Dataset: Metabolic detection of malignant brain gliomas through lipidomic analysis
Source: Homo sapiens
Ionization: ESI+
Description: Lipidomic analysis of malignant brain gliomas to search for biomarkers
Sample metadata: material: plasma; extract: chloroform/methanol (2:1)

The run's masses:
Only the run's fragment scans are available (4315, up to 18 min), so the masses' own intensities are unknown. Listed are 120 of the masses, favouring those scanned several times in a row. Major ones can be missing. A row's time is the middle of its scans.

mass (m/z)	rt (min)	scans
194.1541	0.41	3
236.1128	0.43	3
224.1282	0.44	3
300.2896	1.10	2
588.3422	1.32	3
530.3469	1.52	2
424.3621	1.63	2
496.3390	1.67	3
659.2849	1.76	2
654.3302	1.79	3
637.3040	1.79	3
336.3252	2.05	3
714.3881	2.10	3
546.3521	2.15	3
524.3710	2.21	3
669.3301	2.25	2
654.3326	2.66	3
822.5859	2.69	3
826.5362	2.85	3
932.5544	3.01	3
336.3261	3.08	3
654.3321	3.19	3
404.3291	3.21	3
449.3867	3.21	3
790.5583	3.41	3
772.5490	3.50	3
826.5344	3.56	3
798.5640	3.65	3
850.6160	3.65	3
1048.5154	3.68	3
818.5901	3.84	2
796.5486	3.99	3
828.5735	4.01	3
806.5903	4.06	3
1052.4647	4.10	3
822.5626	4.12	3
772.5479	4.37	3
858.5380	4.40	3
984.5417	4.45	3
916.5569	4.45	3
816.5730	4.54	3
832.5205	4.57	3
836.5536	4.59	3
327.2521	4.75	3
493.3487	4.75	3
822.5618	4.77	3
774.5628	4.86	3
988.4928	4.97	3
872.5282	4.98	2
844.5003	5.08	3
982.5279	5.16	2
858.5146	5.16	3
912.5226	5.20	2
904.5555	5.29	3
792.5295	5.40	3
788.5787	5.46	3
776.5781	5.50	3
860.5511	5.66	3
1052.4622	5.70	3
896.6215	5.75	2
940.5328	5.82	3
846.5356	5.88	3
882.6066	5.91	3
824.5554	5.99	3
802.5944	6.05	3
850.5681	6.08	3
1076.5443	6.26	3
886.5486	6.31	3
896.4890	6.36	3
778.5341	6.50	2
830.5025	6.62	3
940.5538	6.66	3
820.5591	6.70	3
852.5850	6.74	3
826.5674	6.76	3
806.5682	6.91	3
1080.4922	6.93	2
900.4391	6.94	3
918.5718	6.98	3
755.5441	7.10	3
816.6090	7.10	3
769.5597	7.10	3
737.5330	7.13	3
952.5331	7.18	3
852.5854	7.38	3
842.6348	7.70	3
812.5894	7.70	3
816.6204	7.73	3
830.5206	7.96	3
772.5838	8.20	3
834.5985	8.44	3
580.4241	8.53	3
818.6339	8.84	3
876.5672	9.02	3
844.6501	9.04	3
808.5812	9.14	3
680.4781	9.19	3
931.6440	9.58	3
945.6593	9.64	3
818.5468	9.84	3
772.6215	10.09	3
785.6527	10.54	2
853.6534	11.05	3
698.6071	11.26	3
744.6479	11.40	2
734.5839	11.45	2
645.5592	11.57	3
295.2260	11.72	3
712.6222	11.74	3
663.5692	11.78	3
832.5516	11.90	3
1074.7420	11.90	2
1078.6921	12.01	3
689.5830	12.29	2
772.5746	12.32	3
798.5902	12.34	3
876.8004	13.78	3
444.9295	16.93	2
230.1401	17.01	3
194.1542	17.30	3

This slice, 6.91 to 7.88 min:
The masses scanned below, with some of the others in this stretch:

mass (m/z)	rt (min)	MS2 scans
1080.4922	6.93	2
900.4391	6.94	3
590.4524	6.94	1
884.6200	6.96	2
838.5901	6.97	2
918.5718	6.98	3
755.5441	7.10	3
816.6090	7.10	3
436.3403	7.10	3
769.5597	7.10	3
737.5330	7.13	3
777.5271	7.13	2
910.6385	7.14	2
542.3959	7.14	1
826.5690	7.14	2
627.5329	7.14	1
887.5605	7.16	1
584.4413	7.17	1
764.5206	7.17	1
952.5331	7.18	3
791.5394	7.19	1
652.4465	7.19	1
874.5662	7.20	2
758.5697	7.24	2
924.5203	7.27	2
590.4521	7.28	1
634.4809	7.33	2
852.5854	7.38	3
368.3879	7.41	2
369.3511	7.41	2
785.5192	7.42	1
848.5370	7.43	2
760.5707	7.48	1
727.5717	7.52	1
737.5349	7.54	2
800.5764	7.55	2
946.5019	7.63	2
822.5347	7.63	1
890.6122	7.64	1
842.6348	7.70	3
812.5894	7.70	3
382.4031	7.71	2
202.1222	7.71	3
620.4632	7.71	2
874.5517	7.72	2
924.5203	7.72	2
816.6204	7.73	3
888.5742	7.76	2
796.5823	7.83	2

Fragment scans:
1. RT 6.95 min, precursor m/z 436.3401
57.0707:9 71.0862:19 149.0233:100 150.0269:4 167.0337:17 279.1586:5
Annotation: Likely formula C26H42O4 ([M+NH4]+, ion C26H46NO4+). (p = 0.93). Likely class: Benzene and substituted derivatives.
Candidates for C26H42O4 [M+NH4]+, with the chance of each:
Dinonyl phthalate, CCCCCCCCCOC(=O)c1ccccc1C(=O)OCCCCCCCCC: 0.11
Octyl decyl phthalate, CCCCCCCCCCOC(=O)c1ccccc1C(=O)OCCCCCCCC: 0.05
1-O-heptyl 2-O-undecyl benzene-1,2-dicarboxylate, CCCCCCCCCCCOC(=O)c1ccccc1C(=O)OCCCCCCC: 0.04
bis(2-ethylheptyl) benzene-1,2-dicarboxylate, CCCCCC(CC)COC(=O)c1ccccc1C(=O)OCC(CC)CCCCC: 0.03
something else: 0.77
Assigned peaks:
57.0707 C4H9+
71.0862 C5H11+
149.0233 C8H5O3+
167.0337 C8H7O4+
279.1586 C16H23O4+

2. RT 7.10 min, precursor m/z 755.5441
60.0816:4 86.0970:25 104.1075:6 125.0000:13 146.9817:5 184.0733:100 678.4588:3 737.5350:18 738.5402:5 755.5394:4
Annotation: Mass differences fit H2O to 737.5350. Low-mass fragments fit 104.1075 C5H14NO+, 86.0970 C5H12N+. No formula scored well. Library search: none.

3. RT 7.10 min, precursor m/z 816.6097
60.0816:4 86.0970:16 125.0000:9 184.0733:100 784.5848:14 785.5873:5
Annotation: Best ion formula, uncertain: C45H87NO9P+.
Assigned peaks:
86.0970 C5H12N+
125.0000 C2H6O4P+
784.5848 C44H83NO8P+ (CH4O lost)

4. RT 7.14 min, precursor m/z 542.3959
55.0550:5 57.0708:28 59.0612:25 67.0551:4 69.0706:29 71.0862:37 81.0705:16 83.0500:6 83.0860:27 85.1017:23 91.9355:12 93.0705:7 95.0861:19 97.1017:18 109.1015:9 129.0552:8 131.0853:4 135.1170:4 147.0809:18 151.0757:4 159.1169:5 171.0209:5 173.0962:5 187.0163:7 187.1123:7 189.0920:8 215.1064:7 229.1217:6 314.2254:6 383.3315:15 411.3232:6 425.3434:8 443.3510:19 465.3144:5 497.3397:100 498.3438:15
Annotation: Mass differences fit C2H7N to 497.3397. Low-mass fragments fit 109.1015 C8H13+, 97.1017 C7H13+, 95.0861 C7H11+, 93.0705 C7H9+, 85.1017 C6H13+, 83.0860 C6H11+, 83.0500 C5H7O+, 81.0705 C6H9+, 71.0862 C5H11+, 69.0706 C5H9+, 59.0612 C2H7N2+, 57.0708 C4H9+, 55.0550 C4H7+. No formula scored well. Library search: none.

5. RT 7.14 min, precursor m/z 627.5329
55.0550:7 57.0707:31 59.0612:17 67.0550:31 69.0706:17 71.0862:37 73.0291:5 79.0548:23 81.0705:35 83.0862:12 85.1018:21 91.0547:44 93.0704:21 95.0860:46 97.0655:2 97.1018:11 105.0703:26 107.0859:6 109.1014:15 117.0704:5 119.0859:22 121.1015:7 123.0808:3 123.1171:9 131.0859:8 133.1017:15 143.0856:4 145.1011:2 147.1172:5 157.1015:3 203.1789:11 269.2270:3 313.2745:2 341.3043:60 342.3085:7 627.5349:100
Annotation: Best ion formula, uncertain: C41H71O4+. (p = 0.51).
Assigned peaks:
55.0550 C4H7+
57.0707 C4H9+
67.0550 C5H7+
69.0706 C5H9+
71.0862 C5H11+
73.0291 C3H5O2+
79.0548 C6H7+
81.0705 C6H9+
83.0862 C6H11+
85.1018 C6H13+
91.0547 C7H7+
93.0704 C7H9+
95.0860 C7H11+
97.0655 C6H9O+
97.1018 C7H13+
105.0703 C8H9+
107.0859 C8H11+
109.1014 C8H13+
117.0704 C9H9+
119.0859 C9H11+
121.1015 C9H13+
123.0808 C8H11O+
123.1171 C9H15+
131.0859 C10H11+
133.1017 C10H13+
143.0856 C11H11+
147.1172 C11H15+
157.1015 C12H13+
203.1789 C15H23+
269.2270 C20H29+
341.3043 C21H41O3+
627.5349 C41H71O4+ (precursor)

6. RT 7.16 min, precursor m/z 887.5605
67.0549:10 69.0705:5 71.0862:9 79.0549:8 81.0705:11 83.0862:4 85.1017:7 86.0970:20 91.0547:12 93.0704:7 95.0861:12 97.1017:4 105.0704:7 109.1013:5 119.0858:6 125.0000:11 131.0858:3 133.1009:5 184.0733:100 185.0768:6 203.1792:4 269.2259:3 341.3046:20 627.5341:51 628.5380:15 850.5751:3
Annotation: Low-mass fragments fit 119.0858 C9H11+, 105.0704 C8H9+, 95.0861 C7H11+, 93.0704 C7H9+, 91.0547 C7H7+, 86.0970 C5H12N+, 85.1017 C6H13+, 81.0705 C6H9+, 79.0549 C6H7+, 71.0862 C5H11+, 67.0549 C5H7+. No formula scored well. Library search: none.

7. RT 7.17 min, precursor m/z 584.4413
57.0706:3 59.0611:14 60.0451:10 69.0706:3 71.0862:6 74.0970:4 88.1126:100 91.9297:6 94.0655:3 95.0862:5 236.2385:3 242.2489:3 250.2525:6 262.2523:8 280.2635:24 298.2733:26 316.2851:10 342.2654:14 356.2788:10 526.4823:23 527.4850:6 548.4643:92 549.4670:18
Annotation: Low-mass fragments fit 95.0862 C7H11+, 88.1126 C5H14N+, 71.0862 C5H11+, 60.0451 C2H6NO+, 59.0611 C2H7N2+. No formula scored well. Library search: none.

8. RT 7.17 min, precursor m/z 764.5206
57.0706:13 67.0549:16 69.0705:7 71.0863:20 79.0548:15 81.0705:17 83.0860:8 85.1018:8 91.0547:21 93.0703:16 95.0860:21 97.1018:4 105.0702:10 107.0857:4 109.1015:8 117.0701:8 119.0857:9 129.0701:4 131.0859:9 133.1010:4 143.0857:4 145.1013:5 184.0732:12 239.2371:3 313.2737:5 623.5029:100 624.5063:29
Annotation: Composition C43H75NO8P+; not identified further. (p = 1.00). Likely class: Glycerophospholipids.
Assigned peaks:
57.0706 C4H9+
67.0549 C5H7+
69.0705 C5H9+
71.0863 C5H11+
79.0548 C6H7+
81.0705 C6H9+
83.0860 C6H11+
85.1018 C6H13+
91.0547 C7H7+
93.0703 C7H9+
95.0860 C7H11+
105.0702 C8H9+
107.0857 C8H11+
109.1015 C8H13+
117.0701 C9H9+
119.0857 C9H11+
129.0701 C10H9+
131.0859 C10H11+
133.1010 C10H13+
143.0857 C11H11+
145.1013 C11H13+
313.2737 C19H37O3+

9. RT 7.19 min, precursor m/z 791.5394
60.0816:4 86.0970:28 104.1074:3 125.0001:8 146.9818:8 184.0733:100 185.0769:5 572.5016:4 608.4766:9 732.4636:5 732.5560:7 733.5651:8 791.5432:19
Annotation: Probably PE 40:7, C45H76NO8P, as [M+H]+. What was isolated is the M+1 isotope of that ion. (p = 0.71)

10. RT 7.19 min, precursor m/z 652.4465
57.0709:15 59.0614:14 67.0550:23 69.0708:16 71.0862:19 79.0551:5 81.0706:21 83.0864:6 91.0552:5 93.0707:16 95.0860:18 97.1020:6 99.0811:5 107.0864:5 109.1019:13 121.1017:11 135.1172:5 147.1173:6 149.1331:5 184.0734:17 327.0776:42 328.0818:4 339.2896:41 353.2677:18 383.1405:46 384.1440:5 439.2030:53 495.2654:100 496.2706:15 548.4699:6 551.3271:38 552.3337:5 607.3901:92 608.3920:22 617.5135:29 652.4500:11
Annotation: Mass differences fit C2H7N to 607.3901. Low-mass fragments fit 147.1173 C11H15+, 135.1172 C10H15+, 121.1017 C9H13+, 109.1019 C8H13+, 97.1020 C7H13+, 95.0860 C7H11+, 93.0707 C7H9+, 83.0864 C6H11+, 81.0706 C6H9+, 71.0862 C5H11+, 69.0708 C5H9+, 67.0550 C5H7+, 59.0614 C2H7N2+, 57.0709 C4H9+. No formula scored well. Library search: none.

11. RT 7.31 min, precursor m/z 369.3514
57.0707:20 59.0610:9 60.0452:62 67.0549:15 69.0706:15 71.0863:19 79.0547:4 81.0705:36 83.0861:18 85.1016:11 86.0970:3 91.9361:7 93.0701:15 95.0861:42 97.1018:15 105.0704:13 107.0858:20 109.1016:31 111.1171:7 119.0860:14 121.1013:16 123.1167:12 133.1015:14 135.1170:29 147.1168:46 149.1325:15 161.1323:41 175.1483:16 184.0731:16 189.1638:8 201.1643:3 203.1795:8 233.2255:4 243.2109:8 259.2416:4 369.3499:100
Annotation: Composition C27H45+; not identified further. (p = 1.00). Likely class: Steroids and steroid derivatives.
Assigned peaks:
57.0707 C4H9+
67.0549 C5H7+
69.0706 C5H9+
71.0863 C5H11+
79.0547 C6H7+
81.0705 C6H9+
83.0861 C6H11+
85.1016 C6H13+
93.0701 C7H9+
95.0861 C7H11+
97.1018 C7H13+
105.0704 C8H9+
107.0858 C8H11+
109.1016 C8H13+
111.1171 C8H15+
119.0860 C9H11+
121.1013 C9H13+
123.1167 C9H15+
133.1015 C10H13+
135.1170 C10H15+
147.1168 C11H15+
149.1325 C11H17+
161.1323 C12H17+
175.1483 C13H19+
189.1638 C14H21+
201.1643 C15H21+
203.1795 C15H23+
233.2255 C17H29+
243.2109 C18H27+
259.2416 C19H31+
369.3499 C27H45+ (precursor)

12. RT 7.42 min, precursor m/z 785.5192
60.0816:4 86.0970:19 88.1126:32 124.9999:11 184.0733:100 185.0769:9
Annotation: Low-mass fragments fit 88.1126 C5H14N+, 86.0970 C5H12N+. No formula scored well. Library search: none.

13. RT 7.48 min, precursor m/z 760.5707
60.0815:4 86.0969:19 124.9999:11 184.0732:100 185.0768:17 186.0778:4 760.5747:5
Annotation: A weak lead: PC 34:2, C42H80NO8P, [M+H]+. What was isolated is the M+2 isotope of that ion. (p = 0.58)

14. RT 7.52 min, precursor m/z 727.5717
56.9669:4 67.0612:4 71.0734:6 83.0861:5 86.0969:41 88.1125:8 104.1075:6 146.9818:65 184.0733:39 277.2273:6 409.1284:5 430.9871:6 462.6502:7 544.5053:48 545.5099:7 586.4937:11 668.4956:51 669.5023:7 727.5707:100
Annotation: Likely formula C39H81N2O6P ([M+Na]+, ion C39H81N2NaO6P+). (p = 0.86).
Assigned peaks:
83.0861 C6H11+
86.0969 C5H12N+
88.1125 C5H14N+
104.1075 C5H14NO+
727.5707 C39H81N2NaO6P+ (precursor)

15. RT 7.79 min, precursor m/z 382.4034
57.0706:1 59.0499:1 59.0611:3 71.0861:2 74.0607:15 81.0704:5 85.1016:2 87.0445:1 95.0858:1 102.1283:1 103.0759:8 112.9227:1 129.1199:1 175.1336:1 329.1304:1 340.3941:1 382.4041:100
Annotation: Likely formula C25H51NO ([M+H]+, ion C25H52NO+). (p = 0.89). Likely class: Carboxylic acids and derivatives.
Assigned peaks:
57.0706 C4H9+
59.0499 C3H7O+
71.0861 C5H11+
74.0607 C3H8NO+
81.0704 C6H9+
85.1016 C6H13+
95.0858 C7H11+
102.1283 C6H16N+
340.3941 C23H50N+ (C2H2O lost)
382.4041 C25H52NO+ (precursor)

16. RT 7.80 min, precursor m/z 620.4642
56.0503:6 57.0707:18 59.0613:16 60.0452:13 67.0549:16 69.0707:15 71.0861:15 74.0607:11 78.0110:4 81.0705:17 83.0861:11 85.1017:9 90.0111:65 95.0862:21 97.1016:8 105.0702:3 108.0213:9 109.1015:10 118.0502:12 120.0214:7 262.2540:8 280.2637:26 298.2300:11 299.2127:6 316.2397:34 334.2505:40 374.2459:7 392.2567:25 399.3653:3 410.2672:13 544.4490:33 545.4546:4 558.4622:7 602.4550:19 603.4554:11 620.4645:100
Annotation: Mass differences fit H2O to 602.4550. Low-mass fragments fit 118.0502 C4H8NO3+, 109.1015 C8H13+, 105.0702 C8H9+, 97.1016 C7H13+, 95.0862 C7H11+, 85.1017 C6H13+, 83.0861 C6H11+, 81.0705 C6H9+, 74.0607 C3H8NO+, 71.0861 C5H11+, 69.0707 C5H9+, 67.0549 C5H7+, 60.0452 C2H6NO+, 59.0613 C2H7N2+, 57.0707 C4H9+, 56.0503 C3H6N+. Ranked ion formulas (unconfirmed): C35H62N3O6+, score 0.32. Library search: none.

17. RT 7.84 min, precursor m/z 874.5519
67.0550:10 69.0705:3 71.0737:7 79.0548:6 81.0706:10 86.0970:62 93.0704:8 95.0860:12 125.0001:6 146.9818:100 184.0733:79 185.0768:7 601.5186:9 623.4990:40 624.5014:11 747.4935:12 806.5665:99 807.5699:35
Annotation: Low-mass fragments fit 95.0860 C7H11+, 93.0704 C7H9+, 86.0970 C5H12N+, 81.0706 C6H9+, 79.0548 C6H7+, 67.0550 C5H7+. No formula scored well. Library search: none.

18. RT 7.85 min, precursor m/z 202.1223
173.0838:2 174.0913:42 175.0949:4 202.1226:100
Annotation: [M+H]+ of C13H15NO; best candidate, uncertain: 6-ethoxy-2,4-dimethylquinoline, CCOc1ccc2nc(C)cc(C)c2c1. (p = 0.66).
Candidates for C13H15NO [M+H]+, with the chance of each:
6-ethoxy-2,4-dimethylquinoline, CCOc1ccc2nc(C)cc(C)c2c1: 0.66
something else: 0.34
Assigned peaks:
174.0913 C11H12NO+ (C2H4 lost)
202.1226 C13H16NO+ (precursor)

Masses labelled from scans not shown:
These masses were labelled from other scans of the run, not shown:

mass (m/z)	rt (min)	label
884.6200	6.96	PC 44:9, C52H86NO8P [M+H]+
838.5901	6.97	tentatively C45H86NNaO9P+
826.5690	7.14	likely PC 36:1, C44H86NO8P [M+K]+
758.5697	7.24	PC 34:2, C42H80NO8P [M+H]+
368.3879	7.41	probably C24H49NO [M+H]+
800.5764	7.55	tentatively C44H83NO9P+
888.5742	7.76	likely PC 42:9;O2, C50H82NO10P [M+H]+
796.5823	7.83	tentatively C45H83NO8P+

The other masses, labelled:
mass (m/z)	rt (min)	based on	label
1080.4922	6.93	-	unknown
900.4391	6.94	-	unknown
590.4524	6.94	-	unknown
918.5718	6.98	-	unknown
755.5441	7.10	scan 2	unknown
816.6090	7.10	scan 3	tentatively C45H87NO9P+
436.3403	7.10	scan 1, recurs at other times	probably C26H42O4 [M+NH4]+ (perhaps background, or a peak's tail)
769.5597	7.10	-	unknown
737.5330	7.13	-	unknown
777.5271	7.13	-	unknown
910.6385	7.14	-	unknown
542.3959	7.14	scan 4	unknown
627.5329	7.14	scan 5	tentatively C41H71O4+
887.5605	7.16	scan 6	unknown
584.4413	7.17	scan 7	unknown
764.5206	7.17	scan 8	C43H75NO8P+
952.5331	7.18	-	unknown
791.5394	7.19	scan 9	perhaps an isotope peak of C45H77NO8P+
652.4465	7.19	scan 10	unknown
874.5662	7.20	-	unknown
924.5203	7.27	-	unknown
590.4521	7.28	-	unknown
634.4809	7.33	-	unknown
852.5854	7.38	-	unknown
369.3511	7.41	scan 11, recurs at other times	C27H45+ (perhaps background, or a peak's tail)
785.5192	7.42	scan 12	unknown
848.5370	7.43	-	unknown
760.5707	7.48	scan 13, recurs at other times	perhaps an isotope peak of C42H81NO8P+ (perhaps background, or a peak's tail)
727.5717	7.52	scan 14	probably C39H81N2O6P [M+Na]+
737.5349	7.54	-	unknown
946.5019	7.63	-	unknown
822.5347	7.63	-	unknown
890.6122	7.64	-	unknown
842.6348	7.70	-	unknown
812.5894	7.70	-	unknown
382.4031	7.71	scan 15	probably C25H51NO [M+H]+
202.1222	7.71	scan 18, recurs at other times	tentatively 6-ethoxy-2,4-dimethylquinoline, C13H15NO [M+H]+ (perhaps background, or a peak's tail)
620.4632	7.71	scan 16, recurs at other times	unknown (perhaps background, or a peak's tail)
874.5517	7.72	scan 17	unknown
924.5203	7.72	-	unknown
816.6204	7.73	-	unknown